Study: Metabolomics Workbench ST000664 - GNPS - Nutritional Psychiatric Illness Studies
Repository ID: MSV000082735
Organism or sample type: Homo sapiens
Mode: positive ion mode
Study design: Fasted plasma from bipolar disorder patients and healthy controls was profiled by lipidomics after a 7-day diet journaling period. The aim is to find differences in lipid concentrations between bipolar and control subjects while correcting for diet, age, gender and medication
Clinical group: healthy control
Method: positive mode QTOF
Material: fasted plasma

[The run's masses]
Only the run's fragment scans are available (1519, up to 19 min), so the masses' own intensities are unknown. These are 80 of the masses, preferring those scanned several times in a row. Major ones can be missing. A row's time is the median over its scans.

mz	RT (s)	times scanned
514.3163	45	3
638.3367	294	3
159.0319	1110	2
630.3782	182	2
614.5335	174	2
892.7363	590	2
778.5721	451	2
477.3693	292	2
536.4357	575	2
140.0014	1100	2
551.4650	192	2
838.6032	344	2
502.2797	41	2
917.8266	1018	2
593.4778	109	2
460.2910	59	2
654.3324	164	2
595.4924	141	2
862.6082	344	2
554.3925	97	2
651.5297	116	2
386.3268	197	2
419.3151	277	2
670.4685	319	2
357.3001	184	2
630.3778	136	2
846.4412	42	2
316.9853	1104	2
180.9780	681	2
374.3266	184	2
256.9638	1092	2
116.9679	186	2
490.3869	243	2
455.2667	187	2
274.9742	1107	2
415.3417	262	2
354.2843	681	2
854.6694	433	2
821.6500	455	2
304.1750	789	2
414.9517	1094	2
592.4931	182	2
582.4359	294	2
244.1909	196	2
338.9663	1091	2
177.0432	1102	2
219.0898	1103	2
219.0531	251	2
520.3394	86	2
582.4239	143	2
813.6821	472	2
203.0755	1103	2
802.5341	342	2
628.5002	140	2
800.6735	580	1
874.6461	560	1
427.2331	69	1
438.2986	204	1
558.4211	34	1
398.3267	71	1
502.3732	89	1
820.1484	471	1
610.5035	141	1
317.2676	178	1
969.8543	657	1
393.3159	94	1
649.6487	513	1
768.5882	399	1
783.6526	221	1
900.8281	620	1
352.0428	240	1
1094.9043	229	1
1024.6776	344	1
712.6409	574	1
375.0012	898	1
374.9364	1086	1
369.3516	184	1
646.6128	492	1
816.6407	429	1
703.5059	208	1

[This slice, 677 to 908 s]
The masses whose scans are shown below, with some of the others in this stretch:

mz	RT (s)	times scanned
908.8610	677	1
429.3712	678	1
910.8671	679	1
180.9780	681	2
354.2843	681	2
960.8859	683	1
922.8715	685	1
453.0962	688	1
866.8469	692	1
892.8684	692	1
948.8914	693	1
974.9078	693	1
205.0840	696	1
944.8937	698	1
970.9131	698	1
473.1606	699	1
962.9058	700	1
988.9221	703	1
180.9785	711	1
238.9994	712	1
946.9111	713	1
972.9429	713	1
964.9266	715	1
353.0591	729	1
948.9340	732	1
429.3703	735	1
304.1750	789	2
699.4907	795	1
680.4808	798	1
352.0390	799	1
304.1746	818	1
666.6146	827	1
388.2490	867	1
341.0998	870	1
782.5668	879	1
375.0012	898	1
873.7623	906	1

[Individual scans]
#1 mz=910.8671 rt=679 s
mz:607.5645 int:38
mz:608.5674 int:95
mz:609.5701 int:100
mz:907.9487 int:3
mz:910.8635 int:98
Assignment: Ion formula probably C57H114NO6+. The selected precursor is its M+2 isotope peak. Estimated probability 0.74.

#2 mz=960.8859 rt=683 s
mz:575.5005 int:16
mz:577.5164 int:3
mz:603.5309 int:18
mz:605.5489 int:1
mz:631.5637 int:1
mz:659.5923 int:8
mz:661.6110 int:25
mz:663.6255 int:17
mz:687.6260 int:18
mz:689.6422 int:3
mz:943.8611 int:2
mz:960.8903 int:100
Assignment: Ion formula probably C61H118NO6+.
Annotated peaks:
  575.5005 C37H67O4+
  577.5164 C37H69O4+
  605.5489 C39H73O4+
  661.6110 C43H81O4+
  663.6255 C43H83O4+
  687.6260 C45H83O4+
  689.6422 C45H85O4+
  960.8903 precursor

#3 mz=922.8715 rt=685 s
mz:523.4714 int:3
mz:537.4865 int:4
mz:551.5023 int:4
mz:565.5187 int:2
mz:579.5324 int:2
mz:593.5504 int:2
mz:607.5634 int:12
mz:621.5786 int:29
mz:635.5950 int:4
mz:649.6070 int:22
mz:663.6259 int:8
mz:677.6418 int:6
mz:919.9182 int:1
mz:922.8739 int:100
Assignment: Ion formula C58H116NO6+; adduct and structure open. Estimated probability 1.00. Class: Glycerolipids.
Annotated peaks:
  523.4714 C33H63O4+
  537.4865 C34H65O4+
  551.5023 C35H67O4+
  565.5187 C36H69O4+
  579.5324 C37H71O4+
  593.5504 C38H73O4+
  607.5634 C39H75O4+
  621.5786 C40H77O4+
  635.5950 C41H79O4+
  663.6259 C43H83O4+
  677.6418 C44H85O4+
  922.8739 precursor

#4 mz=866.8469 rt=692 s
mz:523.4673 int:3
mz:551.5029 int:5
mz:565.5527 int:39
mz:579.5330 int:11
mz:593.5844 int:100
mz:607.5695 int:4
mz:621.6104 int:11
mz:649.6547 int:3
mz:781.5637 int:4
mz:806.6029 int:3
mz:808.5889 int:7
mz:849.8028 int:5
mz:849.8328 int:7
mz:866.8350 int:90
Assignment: Ion formula probably C55H112NO5+.
Annotated peaks:
  565.5527 C37H73O3+
  593.5844 C39H77O3+
  849.8328 C55H109O5+ (loss of NH3)

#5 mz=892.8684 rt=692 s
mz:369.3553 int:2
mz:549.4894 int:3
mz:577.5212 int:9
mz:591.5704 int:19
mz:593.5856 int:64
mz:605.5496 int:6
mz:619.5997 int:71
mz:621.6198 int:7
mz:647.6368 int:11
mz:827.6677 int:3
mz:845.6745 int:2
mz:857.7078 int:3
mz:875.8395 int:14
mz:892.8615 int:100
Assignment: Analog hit: TG O-58:2 | [M+NH4]+ | delta -54.0470 | -C4H6. (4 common, 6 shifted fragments) So [M+NH4]+ of C57H110O5. The link is tentative.
Annotated peaks:
  591.5704 C39H75O3+
  619.5997 C41H79O3+
  875.8395 C57H111O5+ (loss of NH3)
  892.8615 precursor

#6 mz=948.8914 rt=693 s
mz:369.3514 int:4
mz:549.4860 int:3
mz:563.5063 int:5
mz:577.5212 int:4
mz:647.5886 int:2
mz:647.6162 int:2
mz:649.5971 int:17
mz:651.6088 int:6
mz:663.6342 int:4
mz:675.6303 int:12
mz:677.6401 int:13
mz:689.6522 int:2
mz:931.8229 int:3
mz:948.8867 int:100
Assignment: The ion is best explained as C60H118NO6+.
Annotated peaks:
  369.3514 C27H45+
  549.4860 C35H65O4+
  563.5063 C36H67O4+
  577.5212 C37H69O4+
  663.6342 C43H83O4+
  675.6303 C44H83O4+
  948.8867 precursor

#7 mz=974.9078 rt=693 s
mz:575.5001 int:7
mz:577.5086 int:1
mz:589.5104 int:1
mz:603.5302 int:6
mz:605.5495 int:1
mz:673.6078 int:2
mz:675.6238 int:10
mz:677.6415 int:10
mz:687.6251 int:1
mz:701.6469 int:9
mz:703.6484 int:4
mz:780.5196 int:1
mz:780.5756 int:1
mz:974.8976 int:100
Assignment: Ion formula C62H120NO6+; adduct and structure open. Estimated probability 1.00. Class: Glycerolipids.
Annotated peaks:
  575.5001 C37H67O4+
  605.5495 C39H73O4+
  677.6415 C44H85O4+
  687.6251 C45H83O4+
  701.6469 C46H85O4+

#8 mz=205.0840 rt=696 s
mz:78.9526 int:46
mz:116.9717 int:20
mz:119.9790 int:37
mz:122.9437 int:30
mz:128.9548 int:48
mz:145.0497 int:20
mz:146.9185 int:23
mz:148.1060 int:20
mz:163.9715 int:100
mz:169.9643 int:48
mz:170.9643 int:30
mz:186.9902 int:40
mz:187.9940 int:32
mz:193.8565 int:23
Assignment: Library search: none. No formula scored well.

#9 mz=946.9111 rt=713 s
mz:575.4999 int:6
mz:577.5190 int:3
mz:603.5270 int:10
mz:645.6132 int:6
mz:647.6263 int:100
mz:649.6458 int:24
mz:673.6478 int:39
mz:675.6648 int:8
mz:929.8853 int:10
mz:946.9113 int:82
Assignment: Ion formula C61H120NO5+; adduct and structure open. Estimated probability 0.98.
Annotated peaks:
  649.6458 C43H85O3+
  673.6478 C45H85O3+
  675.6648 C45H87O3+
  929.8853 C61H117O5+ (loss of NH3)
  946.9113 precursor

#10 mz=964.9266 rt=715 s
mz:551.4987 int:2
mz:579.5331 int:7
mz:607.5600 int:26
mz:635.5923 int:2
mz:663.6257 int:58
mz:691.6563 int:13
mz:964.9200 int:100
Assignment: Ion formula C61H122NO6+; adduct and structure open. Estimated probability 1.00. Class: Glycerolipids.
Annotated peaks:
  579.5331 C37H71O4+
  663.6257 C43H83O4+
  691.6563 C45H87O4+
  964.9200 precursor

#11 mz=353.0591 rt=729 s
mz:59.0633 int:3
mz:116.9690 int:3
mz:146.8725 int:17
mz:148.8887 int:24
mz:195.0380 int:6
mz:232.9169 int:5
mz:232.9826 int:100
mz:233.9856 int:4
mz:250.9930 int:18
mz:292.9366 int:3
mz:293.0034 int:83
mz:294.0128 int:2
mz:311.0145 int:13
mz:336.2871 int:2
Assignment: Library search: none. Ranked ion formulas (unconfirmed): C12H14N2NaO9+, score 0.10. Neutral losses: C3H6 to 311.0145.

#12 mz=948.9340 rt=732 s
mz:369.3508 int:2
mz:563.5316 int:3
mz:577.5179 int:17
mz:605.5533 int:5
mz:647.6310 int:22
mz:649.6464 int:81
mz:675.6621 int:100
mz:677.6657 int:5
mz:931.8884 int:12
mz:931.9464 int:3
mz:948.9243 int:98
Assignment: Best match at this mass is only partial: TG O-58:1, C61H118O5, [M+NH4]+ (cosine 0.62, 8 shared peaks). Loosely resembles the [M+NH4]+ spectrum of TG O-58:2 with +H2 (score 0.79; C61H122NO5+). No formula scored well.

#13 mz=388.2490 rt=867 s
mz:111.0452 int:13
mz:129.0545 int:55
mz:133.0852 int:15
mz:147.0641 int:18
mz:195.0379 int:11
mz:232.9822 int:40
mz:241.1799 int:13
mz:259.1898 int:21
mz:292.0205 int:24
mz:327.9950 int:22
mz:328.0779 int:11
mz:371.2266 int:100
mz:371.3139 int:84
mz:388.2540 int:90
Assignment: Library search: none. No formula scored well. Neutral losses: NH3 to 371.2266. Fragments with one fitting formula: 111.0452 C6H7O2+.

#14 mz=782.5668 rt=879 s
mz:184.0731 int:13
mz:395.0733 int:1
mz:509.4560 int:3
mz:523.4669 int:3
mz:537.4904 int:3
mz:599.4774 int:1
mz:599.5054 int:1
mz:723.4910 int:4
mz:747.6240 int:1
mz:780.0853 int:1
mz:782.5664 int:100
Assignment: Ion formula probably C44H81NO8P+. Estimated probability 0.66.
Annotated peaks:
  184.0731 C5H15NO4P+
  509.4560 C32H61O4+
  537.4904 C34H65O4+
  599.5054 C39H67O4+
  782.5664 precursor

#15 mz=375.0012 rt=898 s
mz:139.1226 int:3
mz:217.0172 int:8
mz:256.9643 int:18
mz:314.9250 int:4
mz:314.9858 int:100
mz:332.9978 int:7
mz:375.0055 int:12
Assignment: Reads as inorganic or metal-containing ion. Estimated probability 0.80.

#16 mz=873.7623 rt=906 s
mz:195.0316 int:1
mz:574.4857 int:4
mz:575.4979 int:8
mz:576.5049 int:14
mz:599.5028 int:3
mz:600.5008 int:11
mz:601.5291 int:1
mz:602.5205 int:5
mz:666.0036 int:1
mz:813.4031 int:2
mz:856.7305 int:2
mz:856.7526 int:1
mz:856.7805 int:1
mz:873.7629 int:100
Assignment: Level 4: C54H97NO6 | [M+NH4]+.
Annotated peaks:
  574.4857 C36H64NO4+
  575.4979 C32H67N2O6+
  576.5049 C36H66NO4+
  600.5008 C38H66NO4+
  602.5205 C38H68NO4+
  873.7629 precursor

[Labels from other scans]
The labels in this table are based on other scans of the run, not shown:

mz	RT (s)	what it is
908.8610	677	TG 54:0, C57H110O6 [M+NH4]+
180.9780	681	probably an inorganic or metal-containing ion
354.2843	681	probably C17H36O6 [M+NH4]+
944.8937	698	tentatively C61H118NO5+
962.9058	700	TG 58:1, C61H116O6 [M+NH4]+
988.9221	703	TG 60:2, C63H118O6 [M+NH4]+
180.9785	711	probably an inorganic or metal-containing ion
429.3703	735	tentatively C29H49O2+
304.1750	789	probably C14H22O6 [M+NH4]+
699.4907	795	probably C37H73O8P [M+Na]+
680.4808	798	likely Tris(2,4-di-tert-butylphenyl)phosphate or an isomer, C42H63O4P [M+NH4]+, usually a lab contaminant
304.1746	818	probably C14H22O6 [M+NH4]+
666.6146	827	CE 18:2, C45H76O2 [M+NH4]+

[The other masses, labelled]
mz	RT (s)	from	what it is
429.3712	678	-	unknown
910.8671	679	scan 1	perhaps an isotope peak of C57H114NO6+
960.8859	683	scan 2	tentatively C61H118NO6+
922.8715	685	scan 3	C58H116NO6+
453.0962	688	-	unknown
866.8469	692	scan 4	tentatively C55H112NO5+
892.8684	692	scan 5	probably C57H110O5 [M+NH4]+
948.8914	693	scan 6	C60H118NO6+
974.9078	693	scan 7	C62H120NO6+
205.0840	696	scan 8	unknown
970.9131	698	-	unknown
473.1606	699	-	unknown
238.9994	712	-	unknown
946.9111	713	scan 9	C61H120NO5+
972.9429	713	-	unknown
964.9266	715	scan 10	C61H122NO6+
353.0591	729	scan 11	unknown
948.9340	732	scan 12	unknown
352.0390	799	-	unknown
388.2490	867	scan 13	unknown
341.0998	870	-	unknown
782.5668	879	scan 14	tentatively C44H81NO8P+
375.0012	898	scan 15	probably an inorganic or metal-containing ion
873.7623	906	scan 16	probably C54H97NO6 [M+NH4]+